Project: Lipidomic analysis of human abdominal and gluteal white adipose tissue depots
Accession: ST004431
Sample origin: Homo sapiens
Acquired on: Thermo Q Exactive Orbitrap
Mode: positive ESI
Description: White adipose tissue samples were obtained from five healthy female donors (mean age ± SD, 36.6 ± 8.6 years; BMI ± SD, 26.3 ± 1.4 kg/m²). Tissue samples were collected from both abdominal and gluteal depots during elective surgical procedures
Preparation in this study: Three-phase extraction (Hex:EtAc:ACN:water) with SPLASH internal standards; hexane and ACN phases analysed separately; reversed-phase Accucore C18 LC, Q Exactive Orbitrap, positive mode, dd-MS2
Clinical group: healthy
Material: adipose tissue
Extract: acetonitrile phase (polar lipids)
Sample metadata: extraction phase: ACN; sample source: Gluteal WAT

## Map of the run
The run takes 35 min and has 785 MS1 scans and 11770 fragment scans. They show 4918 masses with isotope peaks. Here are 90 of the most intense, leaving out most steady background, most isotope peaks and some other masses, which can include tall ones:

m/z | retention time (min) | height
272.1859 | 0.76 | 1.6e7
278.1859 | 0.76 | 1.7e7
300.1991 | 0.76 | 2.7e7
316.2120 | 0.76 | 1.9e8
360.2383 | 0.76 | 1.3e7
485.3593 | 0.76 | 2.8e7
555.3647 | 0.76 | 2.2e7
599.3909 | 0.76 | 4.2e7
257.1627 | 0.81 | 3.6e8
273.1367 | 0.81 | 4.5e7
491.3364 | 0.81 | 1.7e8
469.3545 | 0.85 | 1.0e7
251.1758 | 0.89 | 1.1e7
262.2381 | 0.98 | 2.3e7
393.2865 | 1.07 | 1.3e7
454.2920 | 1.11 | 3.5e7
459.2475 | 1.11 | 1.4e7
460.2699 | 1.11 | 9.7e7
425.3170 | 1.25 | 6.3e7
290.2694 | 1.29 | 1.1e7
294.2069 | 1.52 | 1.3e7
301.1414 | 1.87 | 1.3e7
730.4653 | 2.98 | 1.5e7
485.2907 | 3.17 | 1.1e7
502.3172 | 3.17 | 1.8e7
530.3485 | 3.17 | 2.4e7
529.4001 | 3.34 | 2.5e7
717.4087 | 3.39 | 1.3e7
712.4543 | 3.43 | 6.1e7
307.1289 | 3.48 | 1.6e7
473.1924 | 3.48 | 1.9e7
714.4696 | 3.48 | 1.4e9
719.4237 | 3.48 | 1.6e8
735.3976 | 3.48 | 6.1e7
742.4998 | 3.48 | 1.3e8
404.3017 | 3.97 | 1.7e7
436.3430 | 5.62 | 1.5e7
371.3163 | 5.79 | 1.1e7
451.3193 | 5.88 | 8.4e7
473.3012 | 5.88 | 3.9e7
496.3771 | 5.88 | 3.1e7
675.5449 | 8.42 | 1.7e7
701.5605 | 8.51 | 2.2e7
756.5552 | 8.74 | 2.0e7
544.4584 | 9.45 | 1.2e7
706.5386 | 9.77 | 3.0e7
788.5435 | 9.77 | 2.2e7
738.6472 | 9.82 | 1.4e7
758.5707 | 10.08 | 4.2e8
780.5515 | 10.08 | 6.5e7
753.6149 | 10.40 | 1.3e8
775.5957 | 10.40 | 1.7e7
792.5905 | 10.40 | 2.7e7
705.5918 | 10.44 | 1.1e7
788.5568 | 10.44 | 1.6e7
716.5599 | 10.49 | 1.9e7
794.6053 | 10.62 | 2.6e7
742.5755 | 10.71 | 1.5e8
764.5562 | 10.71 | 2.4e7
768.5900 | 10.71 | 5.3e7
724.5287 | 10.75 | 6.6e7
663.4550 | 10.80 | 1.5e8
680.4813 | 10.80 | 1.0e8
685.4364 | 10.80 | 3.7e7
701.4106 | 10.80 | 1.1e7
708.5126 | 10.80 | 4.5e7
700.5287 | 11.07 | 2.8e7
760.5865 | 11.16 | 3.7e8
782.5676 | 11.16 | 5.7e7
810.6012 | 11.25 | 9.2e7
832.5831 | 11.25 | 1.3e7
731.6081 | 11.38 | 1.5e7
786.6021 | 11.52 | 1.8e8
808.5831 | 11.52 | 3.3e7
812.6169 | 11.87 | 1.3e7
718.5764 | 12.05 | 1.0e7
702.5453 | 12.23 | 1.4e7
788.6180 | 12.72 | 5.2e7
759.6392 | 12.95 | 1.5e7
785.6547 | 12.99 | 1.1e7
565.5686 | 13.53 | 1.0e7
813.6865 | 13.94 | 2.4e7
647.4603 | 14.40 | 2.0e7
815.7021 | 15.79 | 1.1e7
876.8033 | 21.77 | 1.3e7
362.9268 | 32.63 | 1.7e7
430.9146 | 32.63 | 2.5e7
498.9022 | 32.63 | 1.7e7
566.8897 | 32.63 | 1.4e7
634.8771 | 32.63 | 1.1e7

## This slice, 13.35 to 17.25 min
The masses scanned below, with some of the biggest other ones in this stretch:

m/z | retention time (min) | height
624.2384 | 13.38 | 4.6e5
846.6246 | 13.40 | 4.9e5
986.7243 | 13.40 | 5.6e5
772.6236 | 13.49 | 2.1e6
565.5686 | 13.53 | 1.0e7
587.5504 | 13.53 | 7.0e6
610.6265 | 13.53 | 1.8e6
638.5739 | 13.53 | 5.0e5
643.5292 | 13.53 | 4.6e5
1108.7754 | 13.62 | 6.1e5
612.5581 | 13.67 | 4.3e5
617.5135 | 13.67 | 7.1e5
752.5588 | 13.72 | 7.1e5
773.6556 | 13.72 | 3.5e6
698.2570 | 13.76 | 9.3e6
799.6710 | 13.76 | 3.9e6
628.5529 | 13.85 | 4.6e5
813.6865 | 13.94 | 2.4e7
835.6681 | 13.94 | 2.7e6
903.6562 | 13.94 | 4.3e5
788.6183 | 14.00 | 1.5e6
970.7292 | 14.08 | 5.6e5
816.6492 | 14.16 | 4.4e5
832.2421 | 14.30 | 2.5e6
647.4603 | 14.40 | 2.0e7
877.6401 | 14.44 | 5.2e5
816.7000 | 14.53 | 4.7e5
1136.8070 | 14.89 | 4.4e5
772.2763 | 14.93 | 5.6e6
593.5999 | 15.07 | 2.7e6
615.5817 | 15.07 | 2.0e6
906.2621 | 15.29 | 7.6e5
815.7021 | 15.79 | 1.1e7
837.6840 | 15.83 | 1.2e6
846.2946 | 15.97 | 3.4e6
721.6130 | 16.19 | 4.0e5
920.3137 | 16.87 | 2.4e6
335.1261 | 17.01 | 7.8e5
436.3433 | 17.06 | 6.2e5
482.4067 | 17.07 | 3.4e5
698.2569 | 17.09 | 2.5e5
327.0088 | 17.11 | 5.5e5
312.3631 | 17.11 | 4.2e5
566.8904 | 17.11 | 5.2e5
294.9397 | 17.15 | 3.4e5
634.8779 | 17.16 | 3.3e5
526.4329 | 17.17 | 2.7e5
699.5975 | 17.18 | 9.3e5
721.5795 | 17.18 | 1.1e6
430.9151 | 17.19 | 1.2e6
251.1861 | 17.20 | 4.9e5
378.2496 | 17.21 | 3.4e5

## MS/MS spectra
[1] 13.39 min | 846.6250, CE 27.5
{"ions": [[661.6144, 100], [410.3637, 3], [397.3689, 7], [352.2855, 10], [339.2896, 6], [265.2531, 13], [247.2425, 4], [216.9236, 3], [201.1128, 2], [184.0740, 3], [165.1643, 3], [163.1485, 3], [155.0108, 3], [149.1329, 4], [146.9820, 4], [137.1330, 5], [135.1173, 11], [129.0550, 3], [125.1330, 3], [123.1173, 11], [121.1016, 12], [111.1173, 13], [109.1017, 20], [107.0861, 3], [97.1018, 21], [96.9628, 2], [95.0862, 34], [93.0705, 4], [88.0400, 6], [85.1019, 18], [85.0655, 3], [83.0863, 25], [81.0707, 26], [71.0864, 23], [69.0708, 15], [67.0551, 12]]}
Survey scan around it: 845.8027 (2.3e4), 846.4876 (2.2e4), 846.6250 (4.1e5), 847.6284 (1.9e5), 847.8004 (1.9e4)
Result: Ion C46H89NO10P+, likely [M+H]+ of C46H88NO10P; structure open.
Peak formulas, by exact mass: 661.6144 = C43H81O4+; 397.3689 = C25H49O3+; 352.2855 = C21H38NO3+; 339.2896 = C21H39O3+; 265.2531 = C18H33O+; 247.2425 = C18H31+; 137.1330 = C10H17+; 135.1173 = C10H15+; 123.1173 = C9H15+; 121.1016 = C9H13+; 111.1173 = C8H15+; 109.1017 = C8H13+; 97.1018 = C7H13+; 95.0862 = C7H11+; 88.0400 = C3H6NO2+; 85.1019 = C6H13+; 83.0863 = C6H11+; 81.0707 = C6H9+; 71.0864 = C5H11+; 69.0708 = C5H9+; 67.0551 = C5H7+

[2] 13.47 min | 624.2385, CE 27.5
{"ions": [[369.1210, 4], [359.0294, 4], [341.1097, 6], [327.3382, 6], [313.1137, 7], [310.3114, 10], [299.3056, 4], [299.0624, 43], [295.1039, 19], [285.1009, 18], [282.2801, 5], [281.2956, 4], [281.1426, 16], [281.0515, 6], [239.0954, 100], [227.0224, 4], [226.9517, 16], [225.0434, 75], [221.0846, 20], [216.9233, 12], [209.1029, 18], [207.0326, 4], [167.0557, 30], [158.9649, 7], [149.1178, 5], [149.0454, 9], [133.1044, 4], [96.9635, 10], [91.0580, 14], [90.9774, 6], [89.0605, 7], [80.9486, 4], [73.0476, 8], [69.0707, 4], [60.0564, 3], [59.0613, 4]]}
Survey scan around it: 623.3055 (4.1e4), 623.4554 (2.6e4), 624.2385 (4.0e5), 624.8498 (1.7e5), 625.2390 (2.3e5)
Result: Reads as siloxane background ion.

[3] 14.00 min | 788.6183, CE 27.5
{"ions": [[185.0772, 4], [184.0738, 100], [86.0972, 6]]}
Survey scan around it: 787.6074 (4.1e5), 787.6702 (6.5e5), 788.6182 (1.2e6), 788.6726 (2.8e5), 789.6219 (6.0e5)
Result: Lipid: PC 36:1 (C44H86NO8P, [M+H]+).
Peak formulas, by exact mass: 184.0738 = C5H15NO4P+; 86.0972 = C5H12N+

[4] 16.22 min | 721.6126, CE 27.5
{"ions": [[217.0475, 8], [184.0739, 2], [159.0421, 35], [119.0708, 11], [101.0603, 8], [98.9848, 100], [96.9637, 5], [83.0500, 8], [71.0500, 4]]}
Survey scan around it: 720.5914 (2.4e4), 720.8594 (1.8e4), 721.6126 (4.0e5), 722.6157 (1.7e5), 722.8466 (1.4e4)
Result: Formula only (level 4): C41H85O7P, [M+H]+.
Peak formulas, by exact mass: 217.0475 = C5H14O7P+; 159.0421 = C3H12O5P+; 119.0708 = C5H11O3+; 101.0603 = C5H9O2+; 98.9848 = H4O4P+; 83.0500 = C5H7O+; 71.0500 = C4H7O+

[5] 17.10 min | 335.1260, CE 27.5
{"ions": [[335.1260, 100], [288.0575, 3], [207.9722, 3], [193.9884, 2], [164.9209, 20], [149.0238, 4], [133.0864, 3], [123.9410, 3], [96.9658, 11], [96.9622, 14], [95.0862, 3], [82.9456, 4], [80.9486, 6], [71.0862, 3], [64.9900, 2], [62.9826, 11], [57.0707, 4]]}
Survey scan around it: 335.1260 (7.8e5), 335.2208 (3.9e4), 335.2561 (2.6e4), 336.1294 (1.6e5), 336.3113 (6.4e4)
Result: Composition C19H20NaO4+; not identified further. Another ion of the same compound would help confirm this.

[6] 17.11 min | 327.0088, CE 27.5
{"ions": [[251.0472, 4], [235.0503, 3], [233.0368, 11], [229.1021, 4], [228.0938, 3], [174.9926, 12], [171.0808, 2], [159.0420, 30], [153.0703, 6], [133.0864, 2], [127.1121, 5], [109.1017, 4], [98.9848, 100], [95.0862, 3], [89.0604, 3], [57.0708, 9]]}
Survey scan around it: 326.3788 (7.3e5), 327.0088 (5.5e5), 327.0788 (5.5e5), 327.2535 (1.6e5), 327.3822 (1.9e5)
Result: Tentative composition C9H19Cl3O4P+. The spectrum may be mixed.

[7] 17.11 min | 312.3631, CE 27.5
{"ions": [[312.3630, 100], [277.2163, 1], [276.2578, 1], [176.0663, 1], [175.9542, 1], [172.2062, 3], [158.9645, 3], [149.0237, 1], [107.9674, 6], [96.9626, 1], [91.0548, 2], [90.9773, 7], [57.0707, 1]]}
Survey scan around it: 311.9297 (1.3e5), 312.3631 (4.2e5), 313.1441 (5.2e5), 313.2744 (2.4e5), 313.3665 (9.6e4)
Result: By mass alone: 172.2062 C11H26N+, 91.0548 C7H7+.

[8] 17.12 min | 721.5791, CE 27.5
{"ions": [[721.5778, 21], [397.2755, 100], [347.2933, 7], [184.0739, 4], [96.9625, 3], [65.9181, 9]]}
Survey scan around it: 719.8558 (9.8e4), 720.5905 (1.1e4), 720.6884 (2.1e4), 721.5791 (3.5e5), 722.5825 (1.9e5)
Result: Tentative composition C42H82NaO5S+. Another ion of the same compound would help confirm this.
Peak formulas, by exact mass: 721.5778 = C42H82NaO5S+ precursor; 397.2755 = C21H42NaO3S+; 347.2933 = C21H40NaO2+

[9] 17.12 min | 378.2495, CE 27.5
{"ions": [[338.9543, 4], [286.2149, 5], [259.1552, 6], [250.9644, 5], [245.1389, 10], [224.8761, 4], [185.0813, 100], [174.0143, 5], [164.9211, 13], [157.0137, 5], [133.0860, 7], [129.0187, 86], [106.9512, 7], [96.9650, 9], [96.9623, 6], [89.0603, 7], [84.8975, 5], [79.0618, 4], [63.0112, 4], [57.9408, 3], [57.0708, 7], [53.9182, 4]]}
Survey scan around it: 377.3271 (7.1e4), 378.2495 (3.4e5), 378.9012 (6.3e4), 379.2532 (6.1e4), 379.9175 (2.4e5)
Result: Likely Tributyl citrate, CCCCOC(=O)CC(O)(CC(=O)OCCCC)C(=O)OCCCC (C18H32O7, [M+NH4]+).
Candidates for C18H32O7 [M+NH4]+, with the chance of each: 0.71 Tributyl citrate, CCCCOC(=O)CC(O)(CC(=O)OCCCC)C(=O)OCCCC; 0.05 tris(2-methylpropyl) 2-hydroxypropane-1,2,3-tricarboxylate, CC(C)COC(=O)CC(O)(CC(=O)OCC(C)C)C(=O)OCC(C)C; 0.03 dibutyl 2-(1-butylperoxyethenyl)-2-hydroxybutanedioate, C=C(OOCCCC)C(O)(CC(=O)OCCCC)C(=O)OCCCC; 0.21 other
Peak formulas, by exact mass: 259.1552 = C13H23O5+; 245.1389 = C12H21O5+; 185.0813 = C9H13O4+; 157.0137 = C6H5O5+; 133.0860 = C6H13O3+; 129.0187 = C5H5O4+; 89.0603 = C4H9O2+; 57.0708 = C4H9+

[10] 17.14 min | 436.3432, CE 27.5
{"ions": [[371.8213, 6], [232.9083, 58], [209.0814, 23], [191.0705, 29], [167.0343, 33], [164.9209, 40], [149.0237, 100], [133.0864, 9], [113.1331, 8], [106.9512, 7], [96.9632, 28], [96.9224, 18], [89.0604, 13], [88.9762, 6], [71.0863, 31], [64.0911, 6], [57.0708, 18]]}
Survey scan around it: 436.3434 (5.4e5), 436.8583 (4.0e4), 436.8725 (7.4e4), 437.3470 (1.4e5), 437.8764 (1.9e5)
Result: Tentatively Diisononyl phthalate, CC(C)CCCCCCOC(=O)c1ccccc1C(=O)OCCCCCCC(C)C or a related isomer (C26H42O4, [M+NH4]+). Class: Benzene and substituted derivatives.
Candidates for C26H42O4 [M+NH4]+, with the chance of each: 0.27 Diisononyl phthalate, CC(C)CCCCCCOC(=O)c1ccccc1C(=O)OCCCCCCC(C)C; 0.03 3-O-pentadecyl 1-O-propyl benzene-1,3-dicarboxylate, CCCCCCCCCCCCCCCOC(=O)c1cccc(C(=O)OCCC)c1; 0.03 Dinonyl phthalate, CCCCCCCCCOC(=O)c1ccccc1C(=O)OCCCCCCCCC; 0.03 Octyl decyl phthalate, CCCCCCCCCCOC(=O)c1ccccc1C(=O)OCCCCCCCC; 0.64 other
Peak formulas, by exact mass: 209.0814 = C11H13O4+; 191.0705 = C11H11O3+; 167.0343 = C8H7O4+; 149.0237 = C8H5O3+; 113.1331 = C8H17+; 71.0863 = C5H11+; 57.0708 = C4H9+

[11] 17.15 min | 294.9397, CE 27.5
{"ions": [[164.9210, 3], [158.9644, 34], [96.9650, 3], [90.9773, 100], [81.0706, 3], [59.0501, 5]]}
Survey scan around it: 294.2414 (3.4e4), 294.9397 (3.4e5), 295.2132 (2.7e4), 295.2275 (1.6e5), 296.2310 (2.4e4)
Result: Reads as salt cluster ion.

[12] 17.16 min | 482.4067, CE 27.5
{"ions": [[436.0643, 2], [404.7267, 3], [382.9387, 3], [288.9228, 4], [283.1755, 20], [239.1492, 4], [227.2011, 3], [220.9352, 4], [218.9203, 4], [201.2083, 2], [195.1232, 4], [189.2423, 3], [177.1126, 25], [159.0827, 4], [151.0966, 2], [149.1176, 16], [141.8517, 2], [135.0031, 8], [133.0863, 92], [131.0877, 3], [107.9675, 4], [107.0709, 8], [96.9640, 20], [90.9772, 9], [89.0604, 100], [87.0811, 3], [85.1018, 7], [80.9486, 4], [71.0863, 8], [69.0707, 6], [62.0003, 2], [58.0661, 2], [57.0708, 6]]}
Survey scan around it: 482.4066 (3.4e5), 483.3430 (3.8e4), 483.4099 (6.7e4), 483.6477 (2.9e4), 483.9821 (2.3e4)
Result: Ion C25H56NO7+, likely [M+NH4]+ of C25H52O7; structure open.
Candidates for C25H52O7 [M+NH4]+, with the chance of each: 0.15 CCCCCCCCCCCCCOCCOCCOCCOCCOCCOCCO; 0.06 CCCCCCCCCCCC(C)OCCOCCOCCOCCOCCOCCO (in silico); 0.79 other
Peak formulas, by exact mass: 283.1755 = C12H27O7+; 195.1232 = C8H19O5+; 149.1176 = C7H17O3+; 107.0709 = C4H11O3+; 85.1018 = C6H13+; 71.0863 = C5H11+; 69.0707 = C5H9+; 57.0708 = C4H9+

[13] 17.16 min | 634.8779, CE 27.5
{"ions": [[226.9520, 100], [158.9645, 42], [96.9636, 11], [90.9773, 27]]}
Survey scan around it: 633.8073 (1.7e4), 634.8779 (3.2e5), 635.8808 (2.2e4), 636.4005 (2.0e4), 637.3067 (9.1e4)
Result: Reads as salt cluster ion.

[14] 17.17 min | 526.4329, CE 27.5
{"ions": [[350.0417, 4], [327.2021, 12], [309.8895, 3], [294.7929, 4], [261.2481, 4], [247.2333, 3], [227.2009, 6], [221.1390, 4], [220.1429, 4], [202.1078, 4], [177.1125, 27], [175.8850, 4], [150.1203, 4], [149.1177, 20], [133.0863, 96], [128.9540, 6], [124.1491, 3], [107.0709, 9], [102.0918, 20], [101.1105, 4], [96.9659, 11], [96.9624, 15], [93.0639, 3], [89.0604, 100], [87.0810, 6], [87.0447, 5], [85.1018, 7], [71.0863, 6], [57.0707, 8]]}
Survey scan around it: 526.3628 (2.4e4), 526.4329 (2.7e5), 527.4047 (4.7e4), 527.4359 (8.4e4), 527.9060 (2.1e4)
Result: Ion C27H60NO8+, likely [M+NH4]+ of C27H56O8; structure open. Class: Organooxygen compounds.
Candidates for C27H56O8 [M+NH4]+, with the chance of each: 0.23 CCCCCCCCCCCCCOCCOCCOCCOCCOCCOCCOCCO; 0.07 CC(C)CCCCCCCCCCOCCOCCOCCOCCOCCOCCOCCO; 0.04 CCCCCCCCCCCC(C)OCCOCCOCCOCCOCCOCCOCCO (in silico); 0.66 other
Peak formulas, by exact mass: 327.2021 = C14H31O8+; 227.2009 = C14H27O2+; 202.1078 = C9H16NO4+; 149.1177 = C7H17O3+; 107.0709 = C4H11O3+; 87.0810 = C5H11O+; 87.0447 = C4H7O2+; 85.1018 = C6H13+; 71.0863 = C5H11+; 57.0707 = C4H9+

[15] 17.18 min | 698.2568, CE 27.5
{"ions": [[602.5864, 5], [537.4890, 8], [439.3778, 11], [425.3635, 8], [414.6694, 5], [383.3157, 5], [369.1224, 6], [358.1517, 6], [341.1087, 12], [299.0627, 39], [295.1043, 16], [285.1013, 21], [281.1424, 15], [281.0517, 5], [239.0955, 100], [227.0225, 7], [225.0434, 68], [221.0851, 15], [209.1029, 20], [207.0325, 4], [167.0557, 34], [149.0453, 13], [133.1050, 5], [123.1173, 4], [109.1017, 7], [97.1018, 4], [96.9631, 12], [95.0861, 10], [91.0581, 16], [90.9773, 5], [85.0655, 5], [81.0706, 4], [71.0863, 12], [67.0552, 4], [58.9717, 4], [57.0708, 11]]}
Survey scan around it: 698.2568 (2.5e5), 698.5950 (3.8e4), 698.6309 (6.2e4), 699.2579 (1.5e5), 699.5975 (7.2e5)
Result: Reads as siloxane background ion.

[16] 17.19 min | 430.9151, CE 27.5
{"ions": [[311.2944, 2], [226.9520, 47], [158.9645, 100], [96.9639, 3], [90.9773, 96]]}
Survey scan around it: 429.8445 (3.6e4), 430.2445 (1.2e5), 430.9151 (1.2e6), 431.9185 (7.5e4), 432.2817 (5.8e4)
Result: Reads as salt cluster ion.

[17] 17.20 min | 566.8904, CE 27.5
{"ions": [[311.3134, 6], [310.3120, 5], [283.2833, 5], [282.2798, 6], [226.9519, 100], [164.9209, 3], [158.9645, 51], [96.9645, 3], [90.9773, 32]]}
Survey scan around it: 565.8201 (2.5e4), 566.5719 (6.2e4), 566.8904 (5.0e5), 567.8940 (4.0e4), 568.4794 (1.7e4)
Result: Reads as salt cluster ion.

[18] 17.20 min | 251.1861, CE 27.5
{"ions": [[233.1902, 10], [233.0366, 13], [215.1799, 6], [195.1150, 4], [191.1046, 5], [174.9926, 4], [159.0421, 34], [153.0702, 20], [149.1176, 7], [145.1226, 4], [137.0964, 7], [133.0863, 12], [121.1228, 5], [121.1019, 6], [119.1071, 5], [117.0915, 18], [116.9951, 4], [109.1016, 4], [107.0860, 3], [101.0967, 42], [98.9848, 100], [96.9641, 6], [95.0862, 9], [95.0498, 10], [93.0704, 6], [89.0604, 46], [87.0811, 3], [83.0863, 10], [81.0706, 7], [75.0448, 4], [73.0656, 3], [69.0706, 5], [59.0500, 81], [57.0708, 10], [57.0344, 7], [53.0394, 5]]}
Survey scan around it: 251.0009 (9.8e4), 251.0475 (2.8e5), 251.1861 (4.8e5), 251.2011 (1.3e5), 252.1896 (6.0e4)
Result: Ion C12H27O5+, likely [M+H]+ of C12H26O5; structure open. The spectrum may be mixed.
Peak formulas, by exact mass: 149.1176 = C7H17O3+; 137.0964 = C9H13O+; 133.0863 = C6H13O3+; 121.1019 = C9H13+; 119.1071 = C6H15O2+; 117.0915 = C6H13O2+; 101.0967 = C6H13O+; 95.0862 = C7H11+; 95.0498 = C6H7O+; 93.0704 = C7H9+; 89.0604 = C4H9O2+; 83.0863 = C6H11+; 81.0706 = C6H9+; 69.0706 = C5H9+; 59.0500 = C3H7O+; 57.0708 = C4H9+; 57.0344 = C3H5O+; 53.0394 = C4H5+

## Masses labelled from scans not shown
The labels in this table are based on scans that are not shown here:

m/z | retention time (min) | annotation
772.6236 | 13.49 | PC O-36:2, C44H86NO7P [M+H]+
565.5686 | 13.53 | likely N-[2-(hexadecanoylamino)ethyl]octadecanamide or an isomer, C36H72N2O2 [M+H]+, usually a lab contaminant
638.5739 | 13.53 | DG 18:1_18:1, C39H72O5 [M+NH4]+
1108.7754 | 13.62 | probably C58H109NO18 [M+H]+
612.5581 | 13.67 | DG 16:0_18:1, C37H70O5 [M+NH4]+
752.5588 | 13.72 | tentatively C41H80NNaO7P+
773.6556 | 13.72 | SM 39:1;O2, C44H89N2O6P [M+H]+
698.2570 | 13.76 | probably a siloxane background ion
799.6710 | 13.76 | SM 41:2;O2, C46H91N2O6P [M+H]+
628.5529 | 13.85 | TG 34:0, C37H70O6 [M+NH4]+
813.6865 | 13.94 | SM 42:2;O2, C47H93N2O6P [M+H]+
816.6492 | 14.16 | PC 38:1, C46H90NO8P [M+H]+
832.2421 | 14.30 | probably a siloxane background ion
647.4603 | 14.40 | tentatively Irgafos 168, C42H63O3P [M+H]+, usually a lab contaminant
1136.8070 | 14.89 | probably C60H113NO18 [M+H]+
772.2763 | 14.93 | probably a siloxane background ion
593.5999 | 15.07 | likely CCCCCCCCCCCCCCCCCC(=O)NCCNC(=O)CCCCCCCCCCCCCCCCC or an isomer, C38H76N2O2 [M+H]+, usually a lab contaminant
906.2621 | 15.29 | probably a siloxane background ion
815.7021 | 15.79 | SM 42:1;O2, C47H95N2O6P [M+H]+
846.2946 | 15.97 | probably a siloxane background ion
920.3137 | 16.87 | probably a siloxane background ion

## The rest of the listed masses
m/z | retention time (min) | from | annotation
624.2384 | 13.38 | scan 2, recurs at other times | probably a siloxane background ion (perhaps background, or a peak's tail)
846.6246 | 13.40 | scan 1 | probably C46H88NO10P [M+H]+
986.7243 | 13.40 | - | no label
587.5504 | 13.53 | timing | probably [M+Na]+ of the molecule that gives 565.5686 (likely N-[2-(hexadecanoylamino)ethyl]octadecanamide or an isomer), usually a lab contaminant
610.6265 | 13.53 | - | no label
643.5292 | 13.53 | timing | probably [M+Na]+ of the molecule that gives 638.5739 (DG 18:1_18:1)
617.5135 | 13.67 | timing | probably [M+Na]+ of the molecule that gives 612.5581 (DG 16:0_18:1)
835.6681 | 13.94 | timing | probably [M+Na]+ of the molecule that gives 813.6865 (SM 42:2;O2)
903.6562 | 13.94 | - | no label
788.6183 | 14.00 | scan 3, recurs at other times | PC 36:1, C44H86NO8P [M+H]+ (perhaps background, or a peak's tail)
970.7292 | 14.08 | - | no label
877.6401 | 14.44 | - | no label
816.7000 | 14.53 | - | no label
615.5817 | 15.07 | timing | probably [M+Na]+ of the molecule that gives 593.5999 (C38H76N2O2), usually a lab contaminant
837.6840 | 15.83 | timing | probably [M+Na]+ of the molecule that gives 815.7021 (SM 42:1;O2)
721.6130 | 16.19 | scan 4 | probably C41H85O7P [M+H]+
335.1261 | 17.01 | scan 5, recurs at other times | probably C19H20NaO4+ (perhaps background, or a peak's tail)
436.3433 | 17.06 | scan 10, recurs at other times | tentatively Diisononyl phthalate or an isomer, C26H42O4 [M+NH4]+, usually a lab contaminant (perhaps background, or a peak's tail)
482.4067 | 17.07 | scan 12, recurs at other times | probably C25H52O7 [M+NH4]+ (perhaps background, or a peak's tail)
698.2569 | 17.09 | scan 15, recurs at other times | probably a siloxane background ion (perhaps background, or a peak's tail)
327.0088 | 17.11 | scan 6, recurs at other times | tentatively C9H19Cl3O4P+ (the spectrum may be mixed) (perhaps background, or a peak's tail)
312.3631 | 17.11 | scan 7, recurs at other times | no label (perhaps background, or a peak's tail)
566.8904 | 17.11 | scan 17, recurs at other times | probably a salt cluster ion (perhaps background, or a peak's tail)
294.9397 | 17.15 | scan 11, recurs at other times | probably a salt cluster ion (perhaps background, or a peak's tail)
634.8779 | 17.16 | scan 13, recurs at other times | probably a salt cluster ion (perhaps background, or a peak's tail)
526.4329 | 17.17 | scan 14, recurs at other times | probably C27H56O8 [M+NH4]+ (perhaps background, or a peak's tail)
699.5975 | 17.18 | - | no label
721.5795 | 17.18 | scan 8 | tentatively C42H82NaO5S+
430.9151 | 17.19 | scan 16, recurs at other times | probably a salt cluster ion (perhaps background, or a peak's tail)
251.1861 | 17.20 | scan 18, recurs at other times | probably C12H26O5 [M+H]+ (the spectrum may be mixed) (perhaps background, or a peak's tail)
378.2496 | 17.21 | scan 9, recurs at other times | likely Tributyl citrate, C18H32O7 [M+NH4]+, usually a lab contaminant (perhaps background, or a peak's tail)

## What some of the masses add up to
- At 13.53 min, 2 masses probably come from one molecule, likely N-[2-(hexadecanoylamino)ethyl]octadecanamide or an isomer (C36H72N2O2), usually a lab contaminant: 565.5686 [M+H]+ and 587.5504 [M+Na]+.
- At 13.53 min, 2 masses probably come from one molecule, DG 18:1_18:1 (C39H72O5): 638.5739 [M+NH4]+ and 643.5292 [M+Na]+.
- At 13.67 min, 2 masses probably come from one molecule, DG 16:0_18:1 (C37H70O5): 612.5581 [M+NH4]+ and 617.5135 [M+Na]+.
- At 13.94 min, 2 masses probably come from one molecule, SM 42:2;O2 (C47H93N2O6P): 813.6865 [M+H]+ and 835.6681 [M+Na]+.
- At 15.07 min, 2 masses probably come from one molecule, likely CCCCCCCCCCCCCCCCCC(=O)NCCNC(=O)CCCCCCCCCCCCCCCCC or an isomer (C38H76N2O2), usually a lab contaminant: 593.5999 [M+H]+ and 615.5817 [M+Na]+.
- At 15.79 min, 2 masses probably come from one molecule, SM 42:1;O2 (C47H95N2O6P): 815.7021 [M+H]+ and 837.6840 [M+Na]+.